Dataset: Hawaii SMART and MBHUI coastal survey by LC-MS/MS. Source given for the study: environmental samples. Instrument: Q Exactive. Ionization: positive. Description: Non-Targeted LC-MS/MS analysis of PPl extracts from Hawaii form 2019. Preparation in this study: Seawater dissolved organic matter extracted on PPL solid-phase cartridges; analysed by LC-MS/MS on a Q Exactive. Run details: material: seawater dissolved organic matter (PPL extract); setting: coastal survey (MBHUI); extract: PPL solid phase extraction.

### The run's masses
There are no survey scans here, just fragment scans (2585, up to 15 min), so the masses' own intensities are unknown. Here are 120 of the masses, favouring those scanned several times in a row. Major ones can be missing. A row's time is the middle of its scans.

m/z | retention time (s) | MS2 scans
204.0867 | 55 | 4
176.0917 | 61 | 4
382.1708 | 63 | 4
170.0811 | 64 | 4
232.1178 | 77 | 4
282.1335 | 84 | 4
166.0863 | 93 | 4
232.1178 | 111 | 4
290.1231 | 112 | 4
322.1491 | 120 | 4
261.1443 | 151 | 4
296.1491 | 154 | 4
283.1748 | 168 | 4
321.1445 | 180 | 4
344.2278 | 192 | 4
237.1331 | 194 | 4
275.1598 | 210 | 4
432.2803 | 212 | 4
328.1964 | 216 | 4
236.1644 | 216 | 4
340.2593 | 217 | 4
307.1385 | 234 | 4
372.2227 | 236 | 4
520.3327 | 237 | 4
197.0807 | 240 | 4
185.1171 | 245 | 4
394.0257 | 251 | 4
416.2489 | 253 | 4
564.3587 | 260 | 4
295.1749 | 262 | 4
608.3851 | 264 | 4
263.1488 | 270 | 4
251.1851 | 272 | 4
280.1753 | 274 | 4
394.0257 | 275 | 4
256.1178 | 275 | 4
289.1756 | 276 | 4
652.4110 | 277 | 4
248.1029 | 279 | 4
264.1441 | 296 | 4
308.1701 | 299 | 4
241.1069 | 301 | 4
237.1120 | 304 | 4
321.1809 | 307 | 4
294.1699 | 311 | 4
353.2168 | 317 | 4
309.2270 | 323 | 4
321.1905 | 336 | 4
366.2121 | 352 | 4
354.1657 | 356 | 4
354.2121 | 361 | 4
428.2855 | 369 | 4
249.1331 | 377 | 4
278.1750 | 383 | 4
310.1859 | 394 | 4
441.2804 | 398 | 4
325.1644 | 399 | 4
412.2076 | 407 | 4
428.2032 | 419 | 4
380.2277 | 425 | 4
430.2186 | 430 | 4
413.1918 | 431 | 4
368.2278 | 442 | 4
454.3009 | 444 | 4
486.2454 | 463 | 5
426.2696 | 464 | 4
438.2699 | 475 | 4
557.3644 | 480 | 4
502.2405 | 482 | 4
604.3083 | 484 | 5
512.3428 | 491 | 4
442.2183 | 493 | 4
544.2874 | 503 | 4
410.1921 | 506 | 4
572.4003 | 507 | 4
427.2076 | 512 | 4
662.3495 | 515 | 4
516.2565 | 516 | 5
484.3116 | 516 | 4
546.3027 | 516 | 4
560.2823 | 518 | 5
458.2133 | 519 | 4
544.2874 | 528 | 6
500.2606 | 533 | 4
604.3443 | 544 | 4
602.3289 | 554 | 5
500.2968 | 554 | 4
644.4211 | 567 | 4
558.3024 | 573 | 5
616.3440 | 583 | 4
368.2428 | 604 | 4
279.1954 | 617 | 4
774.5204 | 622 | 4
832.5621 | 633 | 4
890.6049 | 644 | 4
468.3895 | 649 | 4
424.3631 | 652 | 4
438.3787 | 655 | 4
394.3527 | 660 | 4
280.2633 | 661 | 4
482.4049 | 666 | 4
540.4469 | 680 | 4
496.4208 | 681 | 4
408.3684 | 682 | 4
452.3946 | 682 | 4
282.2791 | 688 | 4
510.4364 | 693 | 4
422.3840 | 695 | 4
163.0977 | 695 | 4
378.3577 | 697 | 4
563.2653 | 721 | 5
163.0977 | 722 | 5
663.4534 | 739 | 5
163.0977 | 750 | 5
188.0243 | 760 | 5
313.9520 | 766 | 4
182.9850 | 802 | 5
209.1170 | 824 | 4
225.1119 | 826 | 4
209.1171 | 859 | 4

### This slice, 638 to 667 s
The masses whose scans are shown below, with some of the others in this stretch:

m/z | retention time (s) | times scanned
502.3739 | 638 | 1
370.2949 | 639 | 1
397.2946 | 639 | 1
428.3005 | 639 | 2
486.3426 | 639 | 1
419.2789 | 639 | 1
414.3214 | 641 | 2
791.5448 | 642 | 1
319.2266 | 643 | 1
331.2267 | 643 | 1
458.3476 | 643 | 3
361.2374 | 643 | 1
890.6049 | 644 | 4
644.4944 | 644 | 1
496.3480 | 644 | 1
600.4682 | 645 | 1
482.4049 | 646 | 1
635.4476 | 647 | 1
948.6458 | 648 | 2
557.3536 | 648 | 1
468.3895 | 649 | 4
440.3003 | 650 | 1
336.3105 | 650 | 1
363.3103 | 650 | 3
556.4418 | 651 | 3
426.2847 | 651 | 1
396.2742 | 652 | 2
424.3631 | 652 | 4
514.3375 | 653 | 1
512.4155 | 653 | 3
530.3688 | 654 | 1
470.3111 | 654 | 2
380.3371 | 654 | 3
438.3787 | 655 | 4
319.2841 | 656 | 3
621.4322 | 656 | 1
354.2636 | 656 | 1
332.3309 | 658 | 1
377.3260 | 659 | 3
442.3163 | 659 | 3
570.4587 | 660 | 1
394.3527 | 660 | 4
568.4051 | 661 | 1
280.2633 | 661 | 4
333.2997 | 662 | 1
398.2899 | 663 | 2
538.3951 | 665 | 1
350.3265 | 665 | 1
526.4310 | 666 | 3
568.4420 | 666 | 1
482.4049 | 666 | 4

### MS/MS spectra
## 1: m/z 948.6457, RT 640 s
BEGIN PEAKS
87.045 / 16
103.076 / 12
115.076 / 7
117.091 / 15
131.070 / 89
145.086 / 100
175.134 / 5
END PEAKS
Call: Small ions: 145.086 C7H13O3+, 131.070 C6H11O3+, 117.091 C6H13O2+, 115.076 C6H11O2+, 103.076 C5H11O2+, 87.045 C4H7O2+.

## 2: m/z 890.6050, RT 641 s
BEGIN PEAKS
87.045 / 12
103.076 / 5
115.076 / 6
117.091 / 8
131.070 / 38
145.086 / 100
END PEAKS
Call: Tentative composition C43H88NO17+.
Peak formulas, by exact mass:
  87.045 = C4H7O2+
  103.076 = C5H11O2+
  115.076 = C6H11O2+
  117.091 = C6H13O2+
  131.070 = C6H11O3+
  145.086 = C7H13O3+

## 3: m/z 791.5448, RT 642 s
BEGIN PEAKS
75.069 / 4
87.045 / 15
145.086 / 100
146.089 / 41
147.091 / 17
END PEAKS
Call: Small ions: 145.086 C7H13O3+, 87.045 C4H7O2+.

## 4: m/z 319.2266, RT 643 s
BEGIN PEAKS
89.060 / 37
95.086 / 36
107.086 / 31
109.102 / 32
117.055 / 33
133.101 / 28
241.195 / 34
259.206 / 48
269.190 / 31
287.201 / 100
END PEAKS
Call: Composition C20H31O3+; not identified further.
Peak formulas, by exact mass:
  95.086 = C7H11+
  107.086 = C8H11+
  109.102 = C8H13+
  117.055 = C5H9O3+
  133.101 = C10H13+
  241.195 = C18H25+ loss of C2H6O3
  259.206 = C18H27O+ loss of C2H4O2
  269.190 = C19H25O+
  287.201 = C19H27O2+ loss of CH4O

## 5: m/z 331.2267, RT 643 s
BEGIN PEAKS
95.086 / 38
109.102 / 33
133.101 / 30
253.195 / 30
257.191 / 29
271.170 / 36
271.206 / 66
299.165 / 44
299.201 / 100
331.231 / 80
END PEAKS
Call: Mass differences fit CH4O to 299.201, C2H4O2 to 271.206. Small ions: 133.101 C10H13+, 109.102 C8H13+, 95.086 C7H11+.

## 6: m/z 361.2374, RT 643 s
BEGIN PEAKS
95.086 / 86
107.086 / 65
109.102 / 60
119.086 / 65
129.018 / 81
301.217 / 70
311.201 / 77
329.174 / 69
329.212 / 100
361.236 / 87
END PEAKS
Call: Composition C22H33O4+; not identified further.
Peak formulas, by exact mass:
  95.086 = C7H11+
  107.086 = C8H11+
  109.102 = C8H13+
  119.086 = C9H11+
  129.018 = C5H5O4+
  301.217 = C20H29O2+ loss of C2H4O2
  311.201 = C21H27O2+
  329.212 = C21H29O3+ loss of CH4O
  361.236 = C22H33O4+ (precursor)

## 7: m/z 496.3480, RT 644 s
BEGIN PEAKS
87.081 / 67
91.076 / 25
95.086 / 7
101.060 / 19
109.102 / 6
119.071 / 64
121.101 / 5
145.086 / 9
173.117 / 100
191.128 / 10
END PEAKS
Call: Formula candidates: C24H50NO9+, score 0.84. Top candidate: [M+NH4]+ of C24H46O9. If C24H50NO9+: peaks explained: 191.128 C9H19O4+, 173.117 C9H17O3+, 145.086 C7H13O3+, 121.101 C9H13+, 119.071 C5H11O3+, 109.102 C8H13+, 101.060 C5H9O2+, 95.086 C7H11+, 91.076 C4H11O2+, 87.081 C5H11O+.

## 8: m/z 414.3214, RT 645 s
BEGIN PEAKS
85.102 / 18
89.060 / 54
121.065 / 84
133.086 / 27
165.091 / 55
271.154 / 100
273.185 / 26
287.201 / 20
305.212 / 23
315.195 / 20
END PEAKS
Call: Composition C23H44NO5+; not identified further.
Peak formulas, by exact mass:
  85.102 = C6H13+
  121.065 = C8H9O+
  165.091 = C10H13O2+

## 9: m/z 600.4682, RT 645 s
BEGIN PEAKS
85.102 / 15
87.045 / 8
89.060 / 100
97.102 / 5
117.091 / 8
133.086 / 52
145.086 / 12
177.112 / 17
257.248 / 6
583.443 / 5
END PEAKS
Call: Ion C30H66NO10+, likely [M+NH4]+ of C30H62O10; structure open. Likely class: Organooxygen compounds.
Peak formulas, by exact mass:
  85.102 = C6H13+
  87.045 = C4H7O2+
  89.060 = C4H9O2+
  97.102 = C7H13+
  117.091 = C6H13O2+
  133.086 = C6H13O3+
  145.086 = C7H13O3+
  177.112 = C8H17O4+
  257.248 = C16H33O2+
  583.443 = C30H63O10+ loss of NH3
Possible structures for C30H62O10 [M+NH4]+ (probability):
  CCCCCCCCCCOCC(C)OCC(C)OCCOCCOCCOCCOCCOCCOCCO 0.51
  Polidocanol, CCCCCCCCCCCCOCCOCCOCCOCCOCCOCCOCCOCCOCCO 0.03
  something else 0.46

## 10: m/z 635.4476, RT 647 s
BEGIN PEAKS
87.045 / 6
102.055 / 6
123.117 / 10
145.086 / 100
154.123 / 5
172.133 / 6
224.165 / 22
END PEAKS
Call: Small ions: 172.133 C9H18NO2+, 145.086 C7H13O3+, 123.117 C9H15+, 102.055 C4H8NO2+, 87.045 C4H7O2+.

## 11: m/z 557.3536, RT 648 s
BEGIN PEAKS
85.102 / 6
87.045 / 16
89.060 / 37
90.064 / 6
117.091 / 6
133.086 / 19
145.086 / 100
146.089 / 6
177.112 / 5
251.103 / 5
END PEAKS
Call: Tentative composition C26H53O12+.
Peak formulas, by exact mass:
  85.102 = C6H13+
  87.045 = C4H7O2+
  89.060 = C4H9O2+
  117.091 = C6H13O2+
  133.086 = C6H13O3+
  145.086 = C7H13O3+
  177.112 = C8H17O4+

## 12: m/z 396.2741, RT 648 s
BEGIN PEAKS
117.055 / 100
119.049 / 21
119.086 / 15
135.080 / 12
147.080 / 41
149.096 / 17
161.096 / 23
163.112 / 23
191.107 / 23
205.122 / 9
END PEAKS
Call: Ion C22H38NO5+, likely [M+NH4]+ of C22H34O5; structure open.
Peak formulas, by exact mass:
  117.055 = C5H9O3+
  119.049 = C8H7O+
  119.086 = C9H11+
  135.080 = C9H11O+
  147.080 = C10H11O+
  149.096 = C10H13O+
  161.096 = C11H13O+
  163.112 = C11H15O+
  191.107 = C12H15O2+
  205.122 = C13H17O2+

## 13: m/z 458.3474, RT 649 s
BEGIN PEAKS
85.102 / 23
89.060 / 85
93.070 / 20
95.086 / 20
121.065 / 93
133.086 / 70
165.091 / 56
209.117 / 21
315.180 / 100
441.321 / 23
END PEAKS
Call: Composition C25H48NO6+; not identified further. Likely class: Benzene and substituted derivatives.
Peak formulas, by exact mass:
  85.102 = C6H13+
  93.070 = C7H9+
  95.086 = C7H11+
  121.065 = C8H9O+
  165.091 = C10H13O2+
  209.117 = C12H17O3+

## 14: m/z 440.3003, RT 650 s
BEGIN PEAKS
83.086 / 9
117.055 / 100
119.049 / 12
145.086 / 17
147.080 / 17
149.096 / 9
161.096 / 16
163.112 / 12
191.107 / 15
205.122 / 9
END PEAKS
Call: Ion C24H42NO6+, likely [M+NH4]+ of C24H38O6; structure open.
Peak formulas, by exact mass:
  83.086 = C6H11+
  117.055 = C5H9O3+
  119.049 = C8H7O+
  145.086 = C7H13O3+
  147.080 = C10H11O+
  149.096 = C10H13O+
  161.096 = C11H13O+
  163.112 = C11H15O+
  191.107 = C12H15O2+
  205.122 = C13H17O2+

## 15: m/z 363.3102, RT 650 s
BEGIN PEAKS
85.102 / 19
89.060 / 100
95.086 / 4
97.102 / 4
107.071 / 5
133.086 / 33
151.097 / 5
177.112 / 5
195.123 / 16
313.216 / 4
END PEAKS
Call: [M+H]+ of C20H42O5; a weak lead is 3,6,9,12-Tetraoxatetracosan-1-ol, CCCCCCCCCCCCOCCOCCOCCOCCO or something close to it. Likely class: Organooxygen compounds.
Peak formulas, by exact mass:
  85.102 = C6H13+
  95.086 = C7H11+
  97.102 = C7H13+
  107.071 = C4H11O3+
  151.097 = C6H15O4+
  195.123 = C8H19O5+
Possible structures for C20H42O5 [M+H]+ (probability):
  3,6,9,12-Tetraoxatetracosan-1-ol, CCCCCCCCCCCCOCCOCCOCCOCCO 0.30
  2-[2-[2-[2-(3-methylundecoxy)ethoxy]ethoxy]ethoxy]ethanol, CCCCCCCCC(C)CCOCCOCCOCCOCCO 0.03
  something else 0.67

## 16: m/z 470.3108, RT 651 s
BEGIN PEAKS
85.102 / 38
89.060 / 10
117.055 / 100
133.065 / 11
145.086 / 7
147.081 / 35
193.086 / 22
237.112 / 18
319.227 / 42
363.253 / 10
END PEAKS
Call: Ion C25H44NO7+, likely [M+NH4]+ of C25H40O7; structure open.
Peak formulas, by exact mass:
  85.102 = C6H13+
  117.055 = C5H9O3+
  133.065 = C9H9O+
  145.086 = C7H13O3+
  147.081 = C10H11O+
  193.086 = C11H13O3+
  237.112 = C13H17O4+
  319.227 = C20H31O3+
  363.253 = C22H35O4+

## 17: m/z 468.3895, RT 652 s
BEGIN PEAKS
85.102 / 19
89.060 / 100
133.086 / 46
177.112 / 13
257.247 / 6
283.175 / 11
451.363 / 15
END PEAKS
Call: Ion C24H54NO7+, likely [M+NH4]+ of C24H50O7; structure open. Likely class: Organooxygen compounds.
Peak formulas, by exact mass:
  85.102 = C6H13+
  257.247 = C16H33O2+
  283.175 = C12H27O7+
  451.363 = C24H51O7+ loss of NH3
Possible structures for C24H50O7 [M+NH4]+ (probability):
  Hexaethylene glycol monododecyl ether, CCCCCCCCCCCCOCCOCCOCCOCCOCCOCCO 0.38
  CCCCCCCCCCC(C)OCCOCCOCCOCCOCCOCCO (in silico) 0.05
  something else 0.57

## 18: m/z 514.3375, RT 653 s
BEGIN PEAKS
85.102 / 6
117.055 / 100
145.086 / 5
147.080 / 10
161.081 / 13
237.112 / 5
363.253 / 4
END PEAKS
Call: Ion C27H48NO8+, likely [M+NH4]+ of C27H44O8; structure open.
Peak formulas, by exact mass:
  85.102 = C6H13+
  117.055 = C5H9O3+
  145.086 = C7H13O3+
  147.080 = C10H11O+
  161.081 = C7H13O4+
  363.253 = C22H35O4+

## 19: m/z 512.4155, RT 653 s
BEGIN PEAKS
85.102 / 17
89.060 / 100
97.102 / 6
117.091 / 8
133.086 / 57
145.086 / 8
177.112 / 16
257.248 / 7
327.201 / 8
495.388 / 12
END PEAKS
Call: [M+NH4]+ of C26H54O8; a weak lead is Dodecylheptaglycol, CCCCCCCCCCCCOCCOCCOCCOCCOCCOCCOCCO or something close to it. Likely class: Organooxygen compounds.
Peak formulas, by exact mass:
  85.102 = C6H13+
  89.060 = C4H9O2+
  97.102 = C7H13+
  117.091 = C6H13O2+
  133.086 = C6H13O3+
  145.086 = C7H13O3+
  177.112 = C8H17O4+
  257.248 = C16H33O2+

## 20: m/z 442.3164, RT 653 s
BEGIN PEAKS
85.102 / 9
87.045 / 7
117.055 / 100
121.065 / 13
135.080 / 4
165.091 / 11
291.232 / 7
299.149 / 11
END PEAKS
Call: [M+NH4]+ of C24H40O6; a weak lead is CCCCCCCCCc1ccc(OCCOCCOCCOCC(=O)OC)cc1 or something close to it.
Peak formulas, by exact mass:
  85.102 = C6H13+
  87.045 = C4H7O2+
  117.055 = C5H9O3+
  121.065 = C8H9O+
  135.080 = C9H11O+
  165.091 = C10H13O2+
  291.232 = C19H31O2+
Possible structures for C24H40O6 [M+NH4]+ (probability):
  CCCCCCCCCc1ccc(OCCOCCOCCOCC(=O)OC)cc1 0.17
  something else 0.83

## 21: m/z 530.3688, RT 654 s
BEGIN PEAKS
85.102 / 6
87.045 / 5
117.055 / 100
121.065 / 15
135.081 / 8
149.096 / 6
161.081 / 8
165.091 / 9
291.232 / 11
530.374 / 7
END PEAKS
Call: [M+NH4]+ of C28H48O8; a weak lead is CCCCCCCCCc1ccc(OCCOCCOCCOCCOCCOCC(=O)OC)cc1 or something close to it.
Peak formulas, by exact mass:
  85.102 = C6H13+
  87.045 = C4H7O2+
  117.055 = C5H9O3+
  121.065 = C8H9O+
  135.081 = C9H11O+
  149.096 = C10H13O+
  161.081 = C7H13O4+
  165.091 = C10H13O2+
  530.374 = C28H52NO8+ (precursor)
Possible structures for C28H48O8 [M+NH4]+ (probability):
  CCCCCCCCCc1ccc(OCCOCCOCCOCCOCCOCC(=O)OC)cc1 0.27
  CCCCCCC(C)(C)c1ccc(OCCOCCOCCOCCOCCOCC(=O)OC)cc1 (in silico) 0.09
  something else 0.64

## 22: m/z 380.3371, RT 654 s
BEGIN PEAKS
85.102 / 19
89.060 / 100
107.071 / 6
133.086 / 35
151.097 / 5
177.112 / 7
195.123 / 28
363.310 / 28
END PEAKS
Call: Elutes with scan 15, and the two masses fit one molecule, C20H42O5, as [M+H]+ there and [M+NH4]+ here. [M+NH4]+ of C20H42O5; probably 3,6,9,12-Tetraoxatetracosan-1-ol, CCCCCCCCCCCCOCCOCCOCCOCCO or a near isomer. Likely class: Organooxygen compounds.
Peak formulas, by exact mass:
  85.102 = C6H13+
  107.071 = C4H11O3+
  151.097 = C6H15O4+
  195.123 = C8H19O5+

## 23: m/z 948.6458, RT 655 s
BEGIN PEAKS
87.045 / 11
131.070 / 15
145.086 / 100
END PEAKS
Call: Small ions: 145.086 C7H13O3+, 131.070 C6H11O3+, 87.045 C4H7O2+.

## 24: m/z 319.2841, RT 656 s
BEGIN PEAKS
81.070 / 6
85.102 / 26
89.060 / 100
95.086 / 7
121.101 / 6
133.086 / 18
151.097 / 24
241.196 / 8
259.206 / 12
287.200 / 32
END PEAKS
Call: [M+H]+ of C18H38O4; probably Triethylene Glycol Monododecyl Ether, CCCCCCCCCCCCOCCOCCOCCO or a near isomer. Likely class: Organooxygen compounds.
Peak formulas, by exact mass:
  81.070 = C6H9+
  85.102 = C6H13+
  95.086 = C7H11+
  121.101 = C9H13+
  151.097 = C6H15O4+

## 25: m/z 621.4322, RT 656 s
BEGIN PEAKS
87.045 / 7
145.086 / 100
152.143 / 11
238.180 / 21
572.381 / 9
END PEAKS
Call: Small ions: 145.086 C7H13O3+, 87.045 C4H7O2+.

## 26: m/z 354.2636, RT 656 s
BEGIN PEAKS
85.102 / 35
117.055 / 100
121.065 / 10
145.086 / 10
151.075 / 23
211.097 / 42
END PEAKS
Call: Composition C20H36NO4+; not identified further.
Peak formulas, by exact mass:
  85.102 = C6H13+
  117.055 = C5H9O3+
  121.065 = C8H9O+
  145.086 = C7H13O3+
  151.075 = C9H11O2+
  211.097 = C11H15O4+

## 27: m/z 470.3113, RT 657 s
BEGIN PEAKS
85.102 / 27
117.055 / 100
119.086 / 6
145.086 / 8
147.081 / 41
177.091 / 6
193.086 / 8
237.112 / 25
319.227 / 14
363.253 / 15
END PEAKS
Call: Ion C25H44NO7+, likely [M+NH4]+ of C25H40O7; structure open.
Peak formulas, by exact mass:
  85.102 = C6H13+
  117.055 = C5H9O3+
  119.086 = C9H11+
  145.086 = C7H13O3+
  147.081 = C10H11O+
  193.086 = C11H13O3+
  237.112 = C13H17O4+
  319.227 = C20H31O3+

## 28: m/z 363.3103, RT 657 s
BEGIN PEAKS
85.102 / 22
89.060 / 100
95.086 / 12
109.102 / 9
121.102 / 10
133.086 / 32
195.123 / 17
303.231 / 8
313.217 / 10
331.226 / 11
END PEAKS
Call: Appears at about the same time as scan 22, and the two masses fit one molecule, C20H42O5, as [M+NH4]+ there and [M+H]+ here. [M+H]+ of C20H42O5; a weak lead is 3,6,9,12-Tetraoxatetracosan-1-ol, CCCCCCCCCCCCOCCOCCOCCOCCO or something close to it. Likely class: Organooxygen compounds.
Peak formulas, by exact mass:
  85.102 = C6H13+
  95.086 = C7H11+
  109.102 = C8H13+
  121.102 = C9H13+
  195.123 = C8H19O5+
Possible structures for C20H42O5 [M+H]+ (probability):
  3,6,9,12-Tetraoxatetracosan-1-ol, CCCCCCCCCCCCOCCOCCOCCOCCO 0.29
  2-[2-[2-[2-(3-methylundecoxy)ethoxy]ethoxy]ethoxy]ethanol, CCCCCCCCC(C)CCOCCOCCOCCOCCO 0.03
  something else 0.68

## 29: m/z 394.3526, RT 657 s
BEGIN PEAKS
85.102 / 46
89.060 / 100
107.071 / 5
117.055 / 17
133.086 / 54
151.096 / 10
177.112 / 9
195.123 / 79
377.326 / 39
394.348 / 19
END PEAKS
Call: Ion C21H48NO5+, likely [M+NH4]+ of C21H44O5; structure open. Likely class: Organooxygen compounds.
Peak formulas, by exact mass:
  85.102 = C6H13+
  107.071 = C4H11O3+
  117.055 = C5H9O3+
  151.096 = C6H15O4+
  195.123 = C8H19O5+
  377.326 = C21H45O5+ loss of NH3
Possible structures for C21H44O5 [M+NH4]+ (probability):
  2-[2-[2-(2-tridecoxyethoxy)ethoxy]ethoxy]ethanol, CCCCCCCCCCCCCOCCOCCOCCOCCO 0.39
  2-[2-[2-[2-(11-methyldodecoxy)ethoxy]ethoxy]ethoxy]ethanol, CC(C)CCCCCCCCCCOCCOCCOCCOCCO 0.11
  CCCCCCCCCC(C)CCOCCOCCOCCOCCO (in silico) 0.03
  something else 0.47

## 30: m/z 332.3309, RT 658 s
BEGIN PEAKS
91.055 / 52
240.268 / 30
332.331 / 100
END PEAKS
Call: [M]+ of C23H42N: Benzyl-dimethyl-tetradecylammonium, CCCCCCCCCCCCCC[N+](C)(C)Cc1ccccc1, or an isomer much like it. Likely class: Benzene and substituted derivatives.
Peak formulas, by exact mass:
  91.055 = C7H7+
  240.268 = C16H34N+ loss of C7H8
  332.331 = C23H42N+ (precursor)

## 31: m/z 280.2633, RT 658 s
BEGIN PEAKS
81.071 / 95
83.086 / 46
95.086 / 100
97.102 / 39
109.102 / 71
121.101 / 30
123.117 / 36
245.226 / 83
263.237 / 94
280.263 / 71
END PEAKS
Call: Probably FA 18:2 amide, C18H33NO, as [M+H]+.
Peak formulas, by exact mass:
  81.071 = C6H9+
  83.086 = C6H11+
  95.086 = C7H11+
  97.102 = C7H13+
  109.102 = C8H13+
  121.101 = C9H13+
  123.117 = C9H15+
  245.226 = C18H29+ loss of H2O + NH3
  263.237 = C18H31O+ loss of NH3
  280.263 = C18H34NO+ (precursor)

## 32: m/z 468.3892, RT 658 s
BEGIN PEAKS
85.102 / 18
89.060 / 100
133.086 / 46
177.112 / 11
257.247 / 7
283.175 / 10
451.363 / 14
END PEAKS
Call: Ion C24H54NO7+, likely [M+NH4]+ of C24H50O7; structure open. Likely class: Organooxygen compounds.
Peak formulas, by exact mass:
  85.102 = C6H13+
  257.247 = C16H33O2+
  283.175 = C12H27O7+
Possible structures for C24H50O7 [M+NH4]+ (probability):
  Hexaethylene glycol monododecyl ether, CCCCCCCCCCCCOCCOCCOCCOCCOCCOCCO 0.38
  CCCCCCCCCCC(C)OCCOCCOCCOCCOCCOCCO (in silico) 0.05
  something else 0.57

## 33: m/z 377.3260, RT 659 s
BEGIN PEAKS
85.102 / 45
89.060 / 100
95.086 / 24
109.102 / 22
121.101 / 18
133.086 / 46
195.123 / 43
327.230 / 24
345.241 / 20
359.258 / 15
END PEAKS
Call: Comes out with scan 29, and the two masses fit one molecule, C21H44O5, as [M+NH4]+ there and [M+H]+ here. [M+H]+ of C21H44O5; a weak lead is 2-[2-[2-(2-tridecoxyethoxy)ethoxy]ethoxy]ethanol, CCCCCCCCCCCCCOCCOCCOCCOCCO or something close to it. Likely class: Organooxygen compounds.
Peak formulas, by exact mass:
  85.102 = C6H13+
  95.086 = C7H11+
  109.102 = C8H13+
  121.101 = C9H13+
  195.123 = C8H19O5+

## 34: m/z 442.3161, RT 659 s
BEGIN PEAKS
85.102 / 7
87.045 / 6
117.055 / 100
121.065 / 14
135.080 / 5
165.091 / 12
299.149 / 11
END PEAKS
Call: Ion C24H44NO6+, likely [M+NH4]+ of C24H40O6; structure open. Likely class: Phenol ethers.
Peak formulas, by exact mass:
  85.102 = C6H13+
  87.045 = C4H7O2+
  117.055 = C5H9O3+
  121.065 = C8H9O+
  135.080 = C9H11O+
  165.091 = C10H13O2+
  299.149 = C15H23O6+
Possible structures for C24H40O6 [M+NH4]+ (probability):
  CCCCCCCCCc1ccc(OCCOCCOCCOCC(=O)OC)cc1 0.43
  CCCCCCC(C)(C)c1ccc(OCCOCCOCCOCC(=O)OC)cc1 (in silico) 0.04
  something else 0.53

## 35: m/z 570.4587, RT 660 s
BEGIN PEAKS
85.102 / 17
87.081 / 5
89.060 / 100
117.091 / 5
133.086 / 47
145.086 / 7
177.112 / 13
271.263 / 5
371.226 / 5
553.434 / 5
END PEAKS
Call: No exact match. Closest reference: Polidocanol, CCCCCCCCCCCCOCCOCCOCCOCCOCCOCCOCCOCCOCCO ([M+NH4]+ 600.4681), shifted by -30.0106 (-CH2O). (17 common, 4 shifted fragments) So [M+NH4]+ of C29H60O9. The formula is firmer than the structure.
Peak formulas, by exact mass:
  85.102 = C6H13+
  87.081 = C5H11O+
  89.060 = C4H9O2+
  117.091 = C6H13O2+
  133.086 = C6H13O3+
  145.086 = C7H13O3+
  177.112 = C8H17O4+
  553.434 = C29H61O9+ loss of NH3

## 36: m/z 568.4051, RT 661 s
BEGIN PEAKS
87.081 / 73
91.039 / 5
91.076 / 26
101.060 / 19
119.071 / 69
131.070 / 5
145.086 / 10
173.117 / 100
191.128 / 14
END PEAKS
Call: Formula candidates: C28H58NO10+, score 0.80. Top candidate: [M+NH4]+ of C28H54O10. If C28H58NO10+: peaks explained: 191.128 C9H19O4+, 173.117 C9H17O3+, 145.086 C7H13O3+, 131.070 C6H11O3+, 119.071 C5H11O3+, 101.060 C5H9O2+, 91.076 C4H11O2+, 91.039 C3H7O3+, 87.081 C5H11O+.

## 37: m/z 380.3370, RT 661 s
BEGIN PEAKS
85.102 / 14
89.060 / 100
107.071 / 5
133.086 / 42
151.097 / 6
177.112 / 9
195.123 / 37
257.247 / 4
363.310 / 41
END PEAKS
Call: Appears at about the same time as scan 15, and the two masses fit one molecule, C20H42O5, as [M+H]+ there and [M+NH4]+ here. [M+NH4]+ of C20H42O5; probably 3,6,9,12-Tetraoxatetracosan-1-ol, CCCCCCCCCCCCOCCOCCOCCOCCO or a near isomer. Likely class: Organooxygen compounds.
Peak formulas, by exact mass:
  85.102 = C6H13+
  107.071 = C4H11O3+
  151.097 = C6H15O4+
  195.123 = C8H19O5+

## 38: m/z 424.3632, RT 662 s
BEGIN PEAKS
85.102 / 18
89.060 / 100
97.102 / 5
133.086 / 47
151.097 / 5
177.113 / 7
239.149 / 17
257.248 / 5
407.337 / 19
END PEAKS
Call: [M+NH4]+ of C22H46O6; probably Laureth-5, CCCCCCCCCCCCOCCOCCOCCOCCOCCO or a near isomer. Likely class: Organooxygen compounds.
Peak formulas, by exact mass:
  85.102 = C6H13+
  97.102 = C7H13+
  151.097 = C6H15O4+
  239.149 = C10H23O6+

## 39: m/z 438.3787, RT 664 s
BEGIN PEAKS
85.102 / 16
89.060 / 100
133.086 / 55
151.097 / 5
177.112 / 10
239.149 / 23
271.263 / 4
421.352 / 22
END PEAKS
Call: Ion C23H52NO6+, likely [M+NH4]+ of C23H48O6; structure open. Likely class: Organooxygen compounds.
Peak formulas, by exact mass:
  85.102 = C6H13+
  151.097 = C6H15O4+
  239.149 = C10H23O6+

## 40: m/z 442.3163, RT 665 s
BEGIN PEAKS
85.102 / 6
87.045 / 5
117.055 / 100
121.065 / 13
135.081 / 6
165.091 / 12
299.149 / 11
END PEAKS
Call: [M+NH4]+ of C24H40O6; a weak lead is CCCCCCCCCc1ccc(OCCOCCOCCOCC(=O)OC)cc1 or something close to it. Likely class: Phenol ethers.
Peak formulas, by exact mass:
  85.102 = C6H13+
  87.045 = C4H7O2+
  117.055 = C5H9O3+
  121.065 = C8H9O+
  135.081 = C9H11O+
  165.091 = C10H13O2+
  299.149 = C15H23O6+
Possible structures for C24H40O6 [M+NH4]+ (probability):
  CCCCCCCCCc1ccc(OCCOCCOCCOCC(=O)OC)cc1 0.43
  CCCCCCC(C)(C)c1ccc(OCCOCCOCCOCC(=O)OC)cc1 (in silico) 0.04
  something else 0.53

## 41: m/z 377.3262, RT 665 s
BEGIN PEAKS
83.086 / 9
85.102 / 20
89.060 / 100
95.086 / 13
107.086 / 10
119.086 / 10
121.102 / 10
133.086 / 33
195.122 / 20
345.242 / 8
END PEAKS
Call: Appears at about the same time as scan 29, and together they fit one molecule, C21H44O5, as [M+NH4]+ there and [M+H]+ here. [M+H]+ of C21H44O5; a weak lead is 2-[2-[2-(2-tridecoxyethoxy)ethoxy]ethoxy]ethanol, CCCCCCCCCCCCCOCCOCCOCCOCCO or something close to it. Likely class: Organooxygen compounds.
Peak formulas, by exact mass:
  83.086 = C6H11+
  85.102 = C6H13+
  95.086 = C7H11+
  107.086 = C8H11+
  119.086 = C9H11+
  121.102 = C9H13+
  195.122 = C8H19O5+

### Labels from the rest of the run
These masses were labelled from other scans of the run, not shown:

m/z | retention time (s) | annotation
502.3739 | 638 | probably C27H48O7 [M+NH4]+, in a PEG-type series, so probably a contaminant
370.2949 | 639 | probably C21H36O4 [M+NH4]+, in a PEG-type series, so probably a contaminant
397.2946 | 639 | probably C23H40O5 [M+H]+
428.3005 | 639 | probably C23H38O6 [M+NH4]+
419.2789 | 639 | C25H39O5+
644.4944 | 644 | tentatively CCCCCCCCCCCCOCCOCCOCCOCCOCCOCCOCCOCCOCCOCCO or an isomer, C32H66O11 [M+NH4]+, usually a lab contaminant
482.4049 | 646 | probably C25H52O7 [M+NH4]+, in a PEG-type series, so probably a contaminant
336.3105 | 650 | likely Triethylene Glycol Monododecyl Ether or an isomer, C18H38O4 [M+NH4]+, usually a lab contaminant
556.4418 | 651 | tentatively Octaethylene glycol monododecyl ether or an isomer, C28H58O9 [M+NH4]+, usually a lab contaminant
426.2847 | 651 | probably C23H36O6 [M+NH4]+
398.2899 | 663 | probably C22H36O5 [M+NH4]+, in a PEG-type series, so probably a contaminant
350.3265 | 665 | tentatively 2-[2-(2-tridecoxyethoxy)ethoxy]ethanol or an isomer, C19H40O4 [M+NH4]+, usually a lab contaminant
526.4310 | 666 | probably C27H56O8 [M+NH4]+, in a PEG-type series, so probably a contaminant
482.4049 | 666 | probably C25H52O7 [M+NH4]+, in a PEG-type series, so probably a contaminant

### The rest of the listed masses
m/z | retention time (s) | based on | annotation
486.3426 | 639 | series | probably a PEG-type polymer or detergent, in a series 44.026 Da apart in neutral mass
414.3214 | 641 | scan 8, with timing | probably [M+NH4]+ of the molecule that gives 397.2946 (C23H40O5)
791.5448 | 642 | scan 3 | unknown
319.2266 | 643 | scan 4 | C20H31O3+
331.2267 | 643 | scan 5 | unknown
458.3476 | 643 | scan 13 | C25H48NO6+, in a PEG-type series, so probably a contaminant
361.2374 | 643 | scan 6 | C22H33O4+
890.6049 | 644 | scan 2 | tentatively C43H88NO17+
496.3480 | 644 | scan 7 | unknown
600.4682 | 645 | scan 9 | probably C30H62O10 [M+NH4]+, in a PEG-type series, so probably a contaminant
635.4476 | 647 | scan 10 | unknown
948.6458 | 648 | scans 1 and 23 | unknown
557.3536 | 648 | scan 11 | tentatively C26H53O12+
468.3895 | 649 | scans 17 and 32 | probably C24H50O7 [M+NH4]+, in a PEG-type series, so probably a contaminant
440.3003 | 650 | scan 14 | probably C24H38O6 [M+NH4]+
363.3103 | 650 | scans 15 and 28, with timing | probably [M+H]+ of the molecule that gives 380.3371 (likely 3,6,9,12-Tetraoxatetracosan-1-ol or an isomer), usually a lab contaminant
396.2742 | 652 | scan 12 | probably C22H34O5 [M+NH4]+
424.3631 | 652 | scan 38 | likely Laureth-5 or an isomer, C22H46O6 [M+NH4]+, usually a lab contaminant
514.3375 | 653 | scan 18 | probably C27H44O8 [M+NH4]+
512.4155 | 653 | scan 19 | tentatively Dodecylheptaglycol or an isomer, C26H54O8 [M+NH4]+, usually a lab contaminant
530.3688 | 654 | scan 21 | tentatively CCCCCCCCCc1ccc(OCCOCCOCCOCCOCCOCC(=O)OC)cc1 or an isomer, C28H48O8 [M+NH4]+, usually a lab contaminant
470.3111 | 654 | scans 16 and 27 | probably C25H40O7 [M+NH4]+
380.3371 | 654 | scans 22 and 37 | likely 3,6,9,12-Tetraoxatetracosan-1-ol or an isomer, C20H42O5 [M+NH4]+, usually a lab contaminant
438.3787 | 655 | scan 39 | probably C23H48O6 [M+NH4]+, in a PEG-type series, so probably a contaminant
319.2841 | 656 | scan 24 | likely Triethylene Glycol Monododecyl Ether or an isomer, C18H38O4 [M+H]+, usually a lab contaminant
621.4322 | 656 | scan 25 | unknown
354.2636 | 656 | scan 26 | C20H36NO4+, in a PEG-type series, so probably a contaminant
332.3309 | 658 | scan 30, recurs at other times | Benzyl-dimethyl-tetradecylammonium or an isomer, C23H42N [M]+, usually a lab contaminant (perhaps background, or a peak's tail)
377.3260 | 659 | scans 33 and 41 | tentatively 2-[2-[2-(2-tridecoxyethoxy)ethoxy]ethoxy]ethanol or an isomer, C21H44O5 [M+H]+, usually a lab contaminant
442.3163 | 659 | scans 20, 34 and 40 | tentatively CCCCCCCCCc1ccc(OCCOCCOCCOCC(=O)OC)cc1 or an isomer, C24H40O6 [M+NH4]+, usually a lab contaminant
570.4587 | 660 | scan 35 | probably C29H60O9 [M+NH4]+, in a PEG-type series, so probably a contaminant
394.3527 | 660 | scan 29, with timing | probably [M+NH4]+ of the molecule that gives 377.3260 (C21H44O5), usually a lab contaminant
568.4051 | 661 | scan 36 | unknown
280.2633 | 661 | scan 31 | likely FA 18:2 amide, C18H33NO [M+H]+
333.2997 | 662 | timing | probably [M+H]+ of the molecule that gives 350.3265 (tentatively 2-[2-(2-tridecoxyethoxy)ethoxy]ethanol or an isomer), usually a lab contaminant
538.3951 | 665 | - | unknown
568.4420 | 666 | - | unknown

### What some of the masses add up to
- At 639 s, 2 masses probably come from one molecule, C23H40O5: 397.2946 [M+H]+ and 414.3214 [M+NH4]+.
- At 654 s, 2 masses probably come from one molecule, likely 3,6,9,12-Tetraoxatetracosan-1-ol or an isomer (C20H42O5), usually a lab contaminant: 380.3371 [M+NH4]+ and 363.3103 [M+H]+.
- At 659 s, 2 masses probably come from one molecule, tentatively 2-[2-[2-(2-tridecoxyethoxy)ethoxy]ethoxy]ethanol or an isomer (C21H44O5), usually a lab contaminant: 377.3260 [M+H]+ and 394.3527 [M+NH4]+.
- At 665 s, 2 masses probably come from one molecule, tentatively 2-[2-(2-tridecoxyethoxy)ethoxy]ethanol or an isomer (C19H40O4), usually a lab contaminant: 350.3265 [M+NH4]+ and 333.2997 [M+H]+.